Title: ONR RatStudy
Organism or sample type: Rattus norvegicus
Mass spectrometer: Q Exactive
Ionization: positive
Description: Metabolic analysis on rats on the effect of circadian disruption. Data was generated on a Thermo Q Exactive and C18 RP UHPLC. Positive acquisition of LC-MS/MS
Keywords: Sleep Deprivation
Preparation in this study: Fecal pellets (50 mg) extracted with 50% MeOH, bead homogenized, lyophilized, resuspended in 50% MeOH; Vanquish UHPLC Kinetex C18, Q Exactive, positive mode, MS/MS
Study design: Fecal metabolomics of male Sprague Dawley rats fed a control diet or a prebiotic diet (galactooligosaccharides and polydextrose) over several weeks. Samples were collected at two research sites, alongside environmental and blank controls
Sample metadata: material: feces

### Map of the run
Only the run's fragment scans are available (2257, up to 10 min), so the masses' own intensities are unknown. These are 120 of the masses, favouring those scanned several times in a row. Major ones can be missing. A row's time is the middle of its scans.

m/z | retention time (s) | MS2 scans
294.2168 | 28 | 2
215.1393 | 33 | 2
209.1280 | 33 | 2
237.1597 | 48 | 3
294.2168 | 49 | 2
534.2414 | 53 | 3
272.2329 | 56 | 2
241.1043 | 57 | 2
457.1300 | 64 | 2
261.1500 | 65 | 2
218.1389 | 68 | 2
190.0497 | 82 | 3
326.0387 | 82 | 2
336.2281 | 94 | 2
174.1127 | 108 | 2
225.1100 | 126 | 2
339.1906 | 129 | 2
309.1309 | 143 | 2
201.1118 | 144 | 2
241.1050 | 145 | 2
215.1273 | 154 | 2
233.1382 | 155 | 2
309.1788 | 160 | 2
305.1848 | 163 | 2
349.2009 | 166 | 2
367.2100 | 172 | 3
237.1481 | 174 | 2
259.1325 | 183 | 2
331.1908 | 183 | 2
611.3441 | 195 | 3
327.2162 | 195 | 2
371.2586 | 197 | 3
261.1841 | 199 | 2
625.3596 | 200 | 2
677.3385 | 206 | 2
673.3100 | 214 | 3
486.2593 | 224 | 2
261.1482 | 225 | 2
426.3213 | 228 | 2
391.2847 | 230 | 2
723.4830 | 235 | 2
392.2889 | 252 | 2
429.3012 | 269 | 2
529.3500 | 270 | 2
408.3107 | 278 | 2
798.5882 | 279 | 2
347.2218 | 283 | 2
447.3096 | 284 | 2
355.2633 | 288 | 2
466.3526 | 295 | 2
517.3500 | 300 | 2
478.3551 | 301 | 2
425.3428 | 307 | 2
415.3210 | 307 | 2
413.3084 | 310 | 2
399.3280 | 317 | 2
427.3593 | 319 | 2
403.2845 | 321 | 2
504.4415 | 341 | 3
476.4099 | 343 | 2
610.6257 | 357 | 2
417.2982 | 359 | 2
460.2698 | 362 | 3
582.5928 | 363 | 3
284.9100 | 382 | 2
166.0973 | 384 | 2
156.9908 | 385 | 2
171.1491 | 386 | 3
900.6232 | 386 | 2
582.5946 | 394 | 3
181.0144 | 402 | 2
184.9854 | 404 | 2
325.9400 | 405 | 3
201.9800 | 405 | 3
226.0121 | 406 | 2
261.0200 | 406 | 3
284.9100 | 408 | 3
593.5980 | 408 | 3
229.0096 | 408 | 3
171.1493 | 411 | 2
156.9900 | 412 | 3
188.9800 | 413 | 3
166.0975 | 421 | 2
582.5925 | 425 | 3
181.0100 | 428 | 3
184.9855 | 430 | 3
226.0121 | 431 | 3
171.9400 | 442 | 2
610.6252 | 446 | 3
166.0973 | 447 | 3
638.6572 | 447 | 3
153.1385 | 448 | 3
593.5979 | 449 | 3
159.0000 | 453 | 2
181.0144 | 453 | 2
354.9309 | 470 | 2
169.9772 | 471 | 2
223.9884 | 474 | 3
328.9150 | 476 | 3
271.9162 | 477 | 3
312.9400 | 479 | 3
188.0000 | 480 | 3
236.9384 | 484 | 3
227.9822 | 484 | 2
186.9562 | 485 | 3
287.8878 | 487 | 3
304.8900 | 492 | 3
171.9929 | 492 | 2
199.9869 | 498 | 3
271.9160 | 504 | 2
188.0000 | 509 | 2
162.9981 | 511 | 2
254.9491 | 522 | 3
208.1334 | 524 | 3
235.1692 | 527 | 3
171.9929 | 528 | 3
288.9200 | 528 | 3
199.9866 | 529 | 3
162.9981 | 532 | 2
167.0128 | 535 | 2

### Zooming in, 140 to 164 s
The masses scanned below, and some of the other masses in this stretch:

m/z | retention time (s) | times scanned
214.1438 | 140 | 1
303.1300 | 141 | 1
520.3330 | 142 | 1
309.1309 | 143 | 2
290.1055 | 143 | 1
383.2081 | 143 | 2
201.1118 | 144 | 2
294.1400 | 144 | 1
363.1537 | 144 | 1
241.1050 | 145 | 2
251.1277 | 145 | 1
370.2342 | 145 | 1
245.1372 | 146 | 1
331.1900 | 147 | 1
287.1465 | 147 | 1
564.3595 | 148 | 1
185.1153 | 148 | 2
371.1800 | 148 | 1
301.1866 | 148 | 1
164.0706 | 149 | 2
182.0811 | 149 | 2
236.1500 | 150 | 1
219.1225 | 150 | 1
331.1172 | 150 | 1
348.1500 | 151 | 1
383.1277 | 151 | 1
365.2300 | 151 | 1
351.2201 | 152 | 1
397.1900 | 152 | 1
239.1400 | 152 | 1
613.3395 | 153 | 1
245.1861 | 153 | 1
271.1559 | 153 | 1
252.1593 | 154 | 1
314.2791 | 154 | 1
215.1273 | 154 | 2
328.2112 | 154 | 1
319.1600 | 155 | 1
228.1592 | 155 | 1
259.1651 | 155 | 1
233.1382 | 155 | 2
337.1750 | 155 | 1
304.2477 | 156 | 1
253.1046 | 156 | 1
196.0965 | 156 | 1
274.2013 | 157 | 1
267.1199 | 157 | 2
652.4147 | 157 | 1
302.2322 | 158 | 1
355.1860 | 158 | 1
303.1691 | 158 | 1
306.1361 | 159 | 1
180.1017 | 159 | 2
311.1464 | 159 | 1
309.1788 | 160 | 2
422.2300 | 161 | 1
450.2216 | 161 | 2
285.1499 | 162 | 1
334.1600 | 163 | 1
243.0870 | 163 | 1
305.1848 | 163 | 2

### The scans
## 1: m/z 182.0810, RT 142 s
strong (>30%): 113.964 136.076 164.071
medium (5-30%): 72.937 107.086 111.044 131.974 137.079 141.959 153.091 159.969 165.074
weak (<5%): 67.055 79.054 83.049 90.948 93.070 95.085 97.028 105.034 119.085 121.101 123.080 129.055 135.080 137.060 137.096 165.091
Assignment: C9H12NO3+; most likely C9H11NO3 as [M+H]+. No structure assigned. (p = 0.88).
Fragment ions: 83.049 = C5H7O+; 93.070 = C7H9+; 97.028 = C5H5O2+; 107.086 = C8H11+; 111.044 = C6H7O2+; 136.076 = C8H10NO+; 164.071 = C9H10NO2+

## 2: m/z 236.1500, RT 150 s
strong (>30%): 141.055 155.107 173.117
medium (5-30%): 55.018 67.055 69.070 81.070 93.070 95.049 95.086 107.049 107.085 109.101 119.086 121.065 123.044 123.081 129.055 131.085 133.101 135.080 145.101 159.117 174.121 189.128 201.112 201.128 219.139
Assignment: C10H22NO5+; most likely C10H18O5 as [M+NH4]+. No structure assigned. (p = 0.93).
Fragment ions: 55.018 = C3H3O+; 67.055 = C5H7+; 69.070 = C5H9+; 81.070 = C6H9+; 93.070 = C7H9+; 95.049 = C6H7O+; 95.086 = C7H11+; 107.049 = C7H7O+; 107.085 = C8H11+; 109.101 = C8H13+; 119.086 = C9H11+; 121.065 = C8H9O+; 123.044 = C7H7O2+; 123.081 = C8H11O+; 129.055 = C6H9O3+; 135.080 = C9H11O+; 141.055 = C7H9O3+; 155.107 = C9H15O2+; 173.117 = C9H17O3+; 201.112 = C10H17O4+
Ranked candidates for C10H18O5 [M+NH4]+: 32% 2-Hydroxydecanedioic acid, O=C(O)CCCCCCCC(O)C(=O)O; 68% not listed

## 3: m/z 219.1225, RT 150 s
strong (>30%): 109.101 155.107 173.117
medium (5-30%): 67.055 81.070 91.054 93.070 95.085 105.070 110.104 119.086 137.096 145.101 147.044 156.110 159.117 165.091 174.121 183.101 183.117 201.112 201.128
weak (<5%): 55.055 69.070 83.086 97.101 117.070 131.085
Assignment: Comes out with scan 2, and the two masses fit one molecule, C10H18O5, as [M+NH4]+ there and [M+H]+ here. That would make the ion C10H19O5+.
Fragment ions: 67.055 = C5H7+; 69.070 = C5H9+; 81.070 = C6H9+; 83.086 = C6H11+; 91.054 = C7H7+; 93.070 = C7H9+; 95.085 = C7H11+; 105.070 = C8H9+; 109.101 = C8H13+; 117.070 = C9H9+; 119.086 = C9H11+; 137.096 = C9H13O+; 155.107 = C9H15O2+; 165.091 = C10H13O2+; 173.117 = C9H17O3+; 183.101 = C10H15O3+; 201.112 = C10H17O4+
Ranked candidates for C10H18O5 [M+H]+: 44% 2-Hydroxydecanedioic acid, O=C(O)CCCCCCCC(O)C(=O)O; 56% not listed

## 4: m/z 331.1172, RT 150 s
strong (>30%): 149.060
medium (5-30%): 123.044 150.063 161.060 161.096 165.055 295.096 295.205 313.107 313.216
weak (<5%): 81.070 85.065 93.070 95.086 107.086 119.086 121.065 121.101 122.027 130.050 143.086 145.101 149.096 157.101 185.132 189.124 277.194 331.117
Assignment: C18H19O6+; most likely C18H18O6 as [M+H]+. No structure assigned. (p = 0.94). Likely class: Furanoid lignans.
Fragment ions: 81.070 = C6H9+; 107.086 = C8H11+; 123.044 = C7H7O2+; 149.060 = C9H9O2+; 161.060 = C10H9O2+; 161.096 = C11H13O+; 165.055 = C9H9O3+; 295.096 = C18H15O4+; 313.107 = C18H17O5+; 331.117 = C18H19O6+ precursor
Ranked candidates for C18H18O6 [M+H]+: 13% 3,4-bis[(3,4-dihydroxyphenyl)methyl]oxolan-2-one, O=C1OCC(Cc2ccc(O)c(O)c2)C1Cc1ccc(O)c(O)c1; 6% O=C1OCC(Cc2cc(O)cc(O)c2)C1Cc1cc(O)cc(O)c1 (in silico); 81% not listed

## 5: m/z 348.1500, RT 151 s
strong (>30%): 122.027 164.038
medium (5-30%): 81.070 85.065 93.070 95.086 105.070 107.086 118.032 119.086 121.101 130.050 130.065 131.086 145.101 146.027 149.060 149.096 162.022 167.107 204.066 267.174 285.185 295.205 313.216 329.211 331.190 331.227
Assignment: Small ions: 145.101 C11H13+, 131.086 C10H11+, 130.065 C9H8N+, 130.050 C5H8NO3+, 119.086 C9H11+, 107.086 C8H11+, 105.070 C8H9+, 95.086 C7H11+, 93.070 C7H9+, 81.070 C6H9+. No confident formula. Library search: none.

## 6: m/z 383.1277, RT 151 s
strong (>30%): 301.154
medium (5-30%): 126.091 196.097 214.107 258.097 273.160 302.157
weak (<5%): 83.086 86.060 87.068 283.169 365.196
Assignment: Tentative formulas, best first: C17H23N2O6S+ 0.13. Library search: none.

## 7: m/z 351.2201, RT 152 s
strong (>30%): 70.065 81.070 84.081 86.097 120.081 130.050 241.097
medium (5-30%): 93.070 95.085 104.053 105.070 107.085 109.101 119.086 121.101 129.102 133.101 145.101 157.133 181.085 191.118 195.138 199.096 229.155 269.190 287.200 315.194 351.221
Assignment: Small ions: 145.101 C11H13+, 133.101 C10H13+, 130.050 C5H8NO3+, 120.081 C8H10N+, 119.086 C9H11+, 109.101 C8H13+, 107.085 C8H11+, 105.070 C8H9+, 95.085 C7H11+, 93.070 C7H9+, 86.097 C5H12N+, 84.081 C5H10N+, 81.070 C6H9+, 70.065 C4H8N+. Commonly read as 120.081 (phenylalanine immonium), 86.097 (leucine or isoleucine immonium), 84.081 (lysine or pipecolate immonium), though other structures fit. No confident formula. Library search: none.

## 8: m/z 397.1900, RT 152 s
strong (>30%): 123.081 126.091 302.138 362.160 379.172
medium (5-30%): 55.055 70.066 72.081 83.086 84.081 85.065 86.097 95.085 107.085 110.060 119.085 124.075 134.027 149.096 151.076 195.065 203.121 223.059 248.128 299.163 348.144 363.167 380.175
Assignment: Small ions: 119.085 C9H11+, 107.085 C8H11+, 95.085 C7H11+, 86.097 C5H12N+, 84.081 C5H10N+, 83.086 C6H11+, 72.081 C4H10N+, 70.066 C4H8N+, 55.055 C4H7+. Commonly read as 86.097 (leucine or isoleucine immonium), 84.081 (lysine or pipecolate immonium), 70.066 (proline immonium), though other structures fit. No confident formula. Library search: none.

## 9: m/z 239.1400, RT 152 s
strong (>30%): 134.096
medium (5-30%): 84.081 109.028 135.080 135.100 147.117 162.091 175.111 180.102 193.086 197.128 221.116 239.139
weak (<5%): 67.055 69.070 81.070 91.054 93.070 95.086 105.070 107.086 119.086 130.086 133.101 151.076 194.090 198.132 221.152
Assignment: Best ion formula, uncertain: C12H19N2O3+. This scan alone may not settle the call. (p = 0.67).
Fragment ions: 81.070 = C6H9+; 84.081 = C5H10N+; 91.054 = C7H7+; 93.070 = C7H9+; 109.028 = C6H5O2+; 119.086 = C9H11+; 130.086 = C6H12NO2+; 134.096 = C9H12N+; 135.080 = C9H11O+; 147.117 = C11H15+; 162.091 = C10H12NO+; 180.102 = C10H14NO2+; 193.086 = C11H13O3+; 197.128 = C10H17N2O2+; 239.139 = C12H19N2O3+ precursor

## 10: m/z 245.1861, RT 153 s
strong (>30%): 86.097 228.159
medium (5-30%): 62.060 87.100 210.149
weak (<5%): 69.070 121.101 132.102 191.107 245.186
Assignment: C12H25N2O3+; most likely C12H24N2O3 as [M+H]+. No structure assigned. This scan alone may not settle the call. (p = 0.81).
Fragment ions: 62.060 = C2H8NO+; 69.070 = C5H9+; 86.097 = C5H12N+; 210.149 = C12H20NO2+; 228.159 = C12H22NO3+; 245.186 = C12H25N2O3+ precursor
Ranked candidates for C12H24N2O3 [M+H]+: 18% N'-(2-hydroxyethyl)decanediamide, NC(=O)CCCCCCCCC(=O)NCCO; 6% NCCCCCNC(=O)CCCCCC(=O)O (in silico); 4% 10-(2-aminoethylamino)-10-oxodecanoic acid, NCCNC(=O)CCCCCCCCC(=O)O; 72% not listed

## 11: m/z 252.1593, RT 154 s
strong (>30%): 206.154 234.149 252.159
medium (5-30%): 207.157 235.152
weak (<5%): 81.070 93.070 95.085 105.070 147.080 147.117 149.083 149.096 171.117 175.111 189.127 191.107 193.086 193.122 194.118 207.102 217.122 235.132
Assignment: C14H22NO3+; most likely C14H21NO3 as [M+H]+. No structure assigned. (p = 0.89).
Fragment ions: 193.086 = C11H13O3+; 206.154 = C13H20NO+; 207.102 = C12H15O3+; 217.122 = C14H17O2+; 234.149 = C14H20NO2+; 235.132 = C14H19O3+; 252.159 = C14H22NO3+ precursor
Ranked candidates for C14H21NO3 [M+H]+: 10% CC(C)CC(NCCc1ccc(O)cc1)C(=O)O; 6% 8-(5-hydroxy-6-methyl-2-pyridinyl)octanoic acid, Cc1nc(CCCCCCCC(=O)O)ccc1O; 5% 2-[(2-hydroxy-2-phenylethyl)amino]-4-methylpentanoic acid, CC(C)CC(NCC(O)c1ccccc1)C(=O)O; 79% not listed

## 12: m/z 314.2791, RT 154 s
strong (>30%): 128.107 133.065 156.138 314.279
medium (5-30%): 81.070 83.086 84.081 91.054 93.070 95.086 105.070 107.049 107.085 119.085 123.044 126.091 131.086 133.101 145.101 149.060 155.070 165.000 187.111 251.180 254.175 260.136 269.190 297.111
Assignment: C17H36N3O2+; most likely C17H35N3O2 as [M+H]+. No structure assigned. This scan alone may not settle the call. (p = 0.83).
Fragment ions: 81.070 = C6H9+; 83.086 = C6H11+; 84.081 = C5H10N+; 91.054 = C7H7+; 93.070 = C7H9+; 95.086 = C7H11+; 105.070 = C8H9+; 107.049 = C7H7O+; 107.085 = C8H11+; 119.085 = C9H11+; 123.044 = C7H7O2+; 126.091 = C7H12NO+; 128.107 = C7H14NO+; 131.086 = C10H11+; 133.065 = C9H9O+; 133.101 = C10H13+; 145.101 = C11H13+; 149.060 = C9H9O2+; 156.138 = C9H18NO+; 314.279 = C17H36N3O2+ precursor

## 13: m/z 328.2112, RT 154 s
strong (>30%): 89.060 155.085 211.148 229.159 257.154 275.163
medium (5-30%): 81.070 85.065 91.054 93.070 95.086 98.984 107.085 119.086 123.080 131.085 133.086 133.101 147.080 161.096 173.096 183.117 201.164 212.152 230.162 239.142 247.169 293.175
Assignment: C17H30NO5+; most likely C17H26O5 as [M+NH4]+. No structure assigned. (p = 0.86).
Fragment ions: 81.070 = C6H9+; 85.065 = C5H9O+; 91.054 = C7H7+; 93.070 = C7H9+; 95.086 = C7H11+; 107.085 = C8H11+; 119.086 = C9H11+; 123.080 = C8H11O+; 131.085 = C10H11+; 133.101 = C10H13+; 147.080 = C10H11O+; 155.085 = C12H11+; 161.096 = C11H13O+; 173.096 = C12H13O+; 183.117 = C14H15+; 201.164 = C15H21+; 211.148 = C16H19+; 229.159 = C16H21O+; 239.142 = C17H19O+; 247.169 = C16H23O2+; 257.154 = C17H21O2+; 275.163 = C17H23O3+; 293.175 = C17H25O4+

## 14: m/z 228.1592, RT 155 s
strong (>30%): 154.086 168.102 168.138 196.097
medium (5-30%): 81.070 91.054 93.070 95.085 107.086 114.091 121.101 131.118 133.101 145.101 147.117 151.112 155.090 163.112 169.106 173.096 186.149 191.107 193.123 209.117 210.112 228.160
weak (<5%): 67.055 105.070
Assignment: Comes out with scan 10, and together they fit one molecule, C12H24N2O3, as [M+H]+ there and [M+H-NH3]+ here. That would make the ion C12H22NO3+.
Fragment ions: 67.055 = C5H7+; 81.070 = C6H9+; 91.054 = C7H7+; 93.070 = C7H9+; 95.085 = C7H11+; 105.070 = C8H9+; 107.086 = C8H11+; 114.091 = C6H12NO+; 133.101 = C10H13+; 145.101 = C11H13+; 147.117 = C11H15+; 151.112 = C10H15O+; 154.086 = C8H12NO2+; 163.112 = C11H15O+; 168.102 = C9H14NO2+; 168.138 = C10H18NO+; 186.149 = C10H20NO2+; 193.123 = C12H17O2+; 228.160 = C12H22NO3+ precursor

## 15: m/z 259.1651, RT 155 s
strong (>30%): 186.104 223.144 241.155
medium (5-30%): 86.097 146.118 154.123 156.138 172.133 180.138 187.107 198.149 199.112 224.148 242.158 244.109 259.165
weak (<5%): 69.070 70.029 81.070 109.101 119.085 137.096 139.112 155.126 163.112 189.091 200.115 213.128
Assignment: The ion is C12H23N2O4+. (p = 0.99).
Fragment ions: 70.029 = C3H4NO+; 86.097 = C5H12N+; 137.096 = C9H13O+; 146.118 = C7H16NO2+; 154.123 = C9H16NO+; 156.138 = C9H18NO+; 172.133 = C9H18NO2+; 180.138 = C11H18NO+; 198.149 = C11H20NO2+; 223.144 = C12H19N2O2+; 241.155 = C12H21N2O3+; 259.165 = C12H23N2O4+ precursor

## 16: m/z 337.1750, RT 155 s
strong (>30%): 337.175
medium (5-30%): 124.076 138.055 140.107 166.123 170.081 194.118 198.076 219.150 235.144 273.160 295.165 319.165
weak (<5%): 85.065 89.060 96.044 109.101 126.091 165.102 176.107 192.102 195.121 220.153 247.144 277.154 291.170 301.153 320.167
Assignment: Formula C17H24N2O5 ([M+H]+), rings plus double bonds: 7. No structure assigned.
Fragment ions: 85.065 = C5H9O+; 96.044 = C5H6NO+; 109.101 = C8H13+; 124.076 = C7H10NO+; 126.091 = C7H12NO+; 138.055 = C7H8NO2+; 140.107 = C8H14NO+; 165.102 = C9H13N2O+; 166.123 = C10H16NO+; 170.081 = C8H12NO3+; 176.107 = C11H14NO+; 192.102 = C11H14NO2+; 194.118 = C11H16NO2+; 198.076 = C9H12NO4+; 219.150 = C13H19N2O+; 235.144 = C13H19N2O2+; 247.144 = C14H19N2O2+; 273.160 = C16H21N2O2+; 277.154 = C15H21N2O3+; 291.170 = C16H23N2O3+; 295.165 = C15H23N2O4+; 301.153 = C17H21N2O3+; 319.165 = C17H23N2O4+; 337.175 = C17H25N2O5+ precursor

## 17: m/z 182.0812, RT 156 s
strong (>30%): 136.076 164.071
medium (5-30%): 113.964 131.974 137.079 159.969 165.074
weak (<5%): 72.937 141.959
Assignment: C9H12NO3+; most likely C9H11NO3 as [M+H]+. No structure assigned. (p = 0.90).
Fragment ions: 136.076 = C8H10NO+; 164.071 = C9H10NO2+

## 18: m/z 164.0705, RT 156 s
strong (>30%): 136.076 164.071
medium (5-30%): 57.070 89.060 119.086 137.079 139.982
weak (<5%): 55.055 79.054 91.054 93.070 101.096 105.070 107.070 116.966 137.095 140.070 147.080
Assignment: This mass peaks at the same time as that of scan 1, and the two masses fit one molecule, C9H11NO3, as [M+H]+ there and [M+H-H2O]+ here. The ion is then C9H10NO2+.
Fragment ions: 55.055 = C4H7+; 91.054 = C7H7+; 136.076 = C8H10NO+; 164.071 = C9H10NO2+ precursor
Ranked candidates for C9H11NO3 [M+H-H2O]+: 15% Tyrosine, NC(Cc1ccc(O)cc1)C(=O)O; 85% not listed

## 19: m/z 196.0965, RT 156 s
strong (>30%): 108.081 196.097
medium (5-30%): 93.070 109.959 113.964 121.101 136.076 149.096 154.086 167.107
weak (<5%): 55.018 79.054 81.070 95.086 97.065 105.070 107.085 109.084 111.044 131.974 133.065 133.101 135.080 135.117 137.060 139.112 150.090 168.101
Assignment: C10H14NO3+; most likely C10H13NO3 as [M+H]+. No structure assigned. (p = 0.93).
Fragment ions: 55.018 = C3H3O+; 79.054 = C6H7+; 81.070 = C6H9+; 93.070 = C7H9+; 95.086 = C7H11+; 97.065 = C6H9O+; 105.070 = C8H9+; 107.085 = C8H11+; 108.081 = C7H10N+; 111.044 = C6H7O2+; 133.065 = C9H9O+; 135.080 = C9H11O+; 136.076 = C8H10NO+; 137.060 = C8H9O2+; 154.086 = C8H12NO2+; 168.101 = C9H14NO2+; 196.097 = C10H14NO3+ precursor

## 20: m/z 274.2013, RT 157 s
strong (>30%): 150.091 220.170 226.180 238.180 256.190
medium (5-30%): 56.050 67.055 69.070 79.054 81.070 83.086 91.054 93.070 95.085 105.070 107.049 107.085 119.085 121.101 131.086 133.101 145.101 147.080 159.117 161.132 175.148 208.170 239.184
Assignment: C14H28NO4+; most likely C14H27NO4 as [M+H]+. No structure assigned. (p = 0.77).
Fragment ions: 56.050 = C3H6N+; 67.055 = C5H7+; 69.070 = C5H9+; 79.054 = C6H7+; 81.070 = C6H9+; 83.086 = C6H11+; 91.054 = C7H7+; 93.070 = C7H9+; 95.085 = C7H11+; 105.070 = C8H9+; 107.049 = C7H7O+; 107.085 = C8H11+; 119.085 = C9H11+; 131.086 = C10H11+; 133.101 = C10H13+; 145.101 = C11H13+; 147.080 = C10H11O+; 150.091 = C9H12NO+; 159.117 = C12H15+; 161.132 = C12H17+; 175.148 = C13H19+; 208.170 = C13H22NO+; 220.170 = C14H22NO+; 226.180 = C13H24NO2+; 238.180 = C14H24NO2+; 256.190 = C14H26NO3+

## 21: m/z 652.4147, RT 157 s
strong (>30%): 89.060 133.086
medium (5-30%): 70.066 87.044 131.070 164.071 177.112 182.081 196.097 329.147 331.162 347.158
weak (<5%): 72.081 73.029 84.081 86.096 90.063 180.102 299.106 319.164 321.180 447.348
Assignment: The ion is C28H62NO15+. (p = 0.97). Likely class: Organooxygen compounds.
Fragment ions: 87.044 = C4H7O2+; 89.060 = C4H9O2+; 131.070 = C6H11O3+; 133.086 = C6H13O3+; 164.071 = C9H10NO2+; 177.112 = C8H17O4+; 180.102 = C10H14NO2+; 182.081 = C9H12NO3+; 196.097 = C10H14NO3+; 329.147 = C15H23NO7+•; 347.158 = C15H25NO8+•

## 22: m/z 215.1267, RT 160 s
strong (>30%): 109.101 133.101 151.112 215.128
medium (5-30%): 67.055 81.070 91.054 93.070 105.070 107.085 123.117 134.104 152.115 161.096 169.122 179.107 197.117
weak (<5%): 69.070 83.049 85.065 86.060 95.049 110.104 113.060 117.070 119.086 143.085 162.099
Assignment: The ion is C11H19O4+. (p = 1.00).
Fragment ions: 67.055 = C5H7+; 69.070 = C5H9+; 81.070 = C6H9+; 91.054 = C7H7+; 93.070 = C7H9+; 105.070 = C8H9+; 107.085 = C8H11+; 109.101 = C8H13+; 119.086 = C9H11+; 123.117 = C9H15+; 133.101 = C10H13+; 143.085 = C11H11+; 151.112 = C10H15O+; 161.096 = C11H13O+; 169.122 = C10H17O2+; 179.107 = C11H15O2+; 197.117 = C11H17O3+; 215.128 = C11H19O4+ precursor

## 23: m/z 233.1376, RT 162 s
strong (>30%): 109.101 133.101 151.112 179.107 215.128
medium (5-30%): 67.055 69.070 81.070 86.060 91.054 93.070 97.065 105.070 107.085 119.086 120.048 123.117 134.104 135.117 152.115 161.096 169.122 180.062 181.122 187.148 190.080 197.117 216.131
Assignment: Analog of Hydroxysebacic acid (O=C(O)CCCCCCC(O)CC(=O)O); mass difference +14.0157, +CH2. So [M+H]+ of C11H20O5. The formula is firmer than the structure.
Fragment ions: 67.055 = C5H7+; 81.070 = C6H9+; 91.054 = C7H7+; 93.070 = C7H9+; 105.070 = C8H9+; 107.085 = C8H11+; 109.101 = C8H13+; 119.086 = C9H11+; 123.117 = C9H15+; 133.101 = C10H13+; 151.112 = C10H15O+; 161.096 = C11H13O+; 169.122 = C10H17O2+; 179.107 = C11H15O2+; 197.117 = C11H17O3+; 215.128 = C11H19O4+

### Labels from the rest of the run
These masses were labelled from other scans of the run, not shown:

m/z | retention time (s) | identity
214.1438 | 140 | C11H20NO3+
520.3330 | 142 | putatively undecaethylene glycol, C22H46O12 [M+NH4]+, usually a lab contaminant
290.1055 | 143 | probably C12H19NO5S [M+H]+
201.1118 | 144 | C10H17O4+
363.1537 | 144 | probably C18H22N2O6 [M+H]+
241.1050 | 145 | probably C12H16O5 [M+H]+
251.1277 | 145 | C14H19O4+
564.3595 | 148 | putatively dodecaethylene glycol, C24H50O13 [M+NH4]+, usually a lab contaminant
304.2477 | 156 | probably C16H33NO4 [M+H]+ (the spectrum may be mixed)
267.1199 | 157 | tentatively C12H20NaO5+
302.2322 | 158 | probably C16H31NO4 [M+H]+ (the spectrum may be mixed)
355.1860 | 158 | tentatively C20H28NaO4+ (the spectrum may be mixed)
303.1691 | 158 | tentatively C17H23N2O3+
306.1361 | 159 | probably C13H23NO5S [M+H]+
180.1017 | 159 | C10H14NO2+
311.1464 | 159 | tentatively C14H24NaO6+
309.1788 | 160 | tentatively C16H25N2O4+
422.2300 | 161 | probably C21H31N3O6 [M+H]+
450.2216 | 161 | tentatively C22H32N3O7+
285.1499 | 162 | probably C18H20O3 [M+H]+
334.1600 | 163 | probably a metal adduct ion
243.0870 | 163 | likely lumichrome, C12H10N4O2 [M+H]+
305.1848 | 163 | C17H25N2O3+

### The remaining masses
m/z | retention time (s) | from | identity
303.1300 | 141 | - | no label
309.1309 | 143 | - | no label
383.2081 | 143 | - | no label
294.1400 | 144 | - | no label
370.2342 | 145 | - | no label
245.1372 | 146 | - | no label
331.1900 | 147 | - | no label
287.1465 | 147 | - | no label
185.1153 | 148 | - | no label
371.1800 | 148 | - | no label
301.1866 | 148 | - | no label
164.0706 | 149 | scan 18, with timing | probably [M+H-H2O]+ of the molecule that gives 182.0811 (C9H11NO3)
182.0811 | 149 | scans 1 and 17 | probably C9H11NO3 [M+H]+
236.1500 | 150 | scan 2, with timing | probably [M+NH4]+ of the molecule that gives 219.1225 (C10H18O5)
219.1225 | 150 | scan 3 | probably C10H18O5 [M+H]+
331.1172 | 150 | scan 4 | probably C18H18O6 [M+H]+
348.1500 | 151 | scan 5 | no label
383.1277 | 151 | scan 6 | no label
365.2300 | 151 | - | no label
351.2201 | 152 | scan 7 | no label
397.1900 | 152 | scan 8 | no label
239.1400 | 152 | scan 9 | tentatively C12H19N2O3+
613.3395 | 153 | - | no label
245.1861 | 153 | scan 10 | probably C12H24N2O3 [M+H]+
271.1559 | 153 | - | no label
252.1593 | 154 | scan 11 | probably C14H21NO3 [M+H]+
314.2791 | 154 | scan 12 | probably C17H35N3O2 [M+H]+
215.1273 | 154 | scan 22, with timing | probably [M+H-H2O]+ of the molecule that gives 233.1382 (C11H20O5)
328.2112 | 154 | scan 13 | probably C17H26O5 [M+NH4]+
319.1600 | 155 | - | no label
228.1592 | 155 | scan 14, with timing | probably [M+H-NH3]+ of the molecule that gives 245.1861 (C12H24N2O3)
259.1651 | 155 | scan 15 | C12H23N2O4+
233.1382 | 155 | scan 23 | probably C11H20O5 [M+H]+
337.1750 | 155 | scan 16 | probably C17H24N2O5 [M+H]+
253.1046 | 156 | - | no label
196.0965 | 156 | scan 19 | probably C10H13NO3 [M+H]+
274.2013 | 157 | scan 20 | probably C14H27NO4 [M+H]+
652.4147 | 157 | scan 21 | C28H62NO15+

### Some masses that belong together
- At 149 s, 2 masses probably come from one molecule, C9H11NO3: 182.0811 [M+H]+ and 164.0706 [M+H-H2O]+.
- At 150 s, 2 masses probably come from one molecule, C10H18O5: 219.1225 [M+H]+ and 236.1500 [M+NH4]+.
- At 153 s, 2 masses probably come from one molecule, C12H24N2O3: 245.1861 [M+H]+ and 228.1592 [M+H-NH3]+.
- At 155 s, 2 masses probably come from one molecule, C11H20O5: 233.1382 [M+H]+ and 215.1273 [M+H-H2O]+.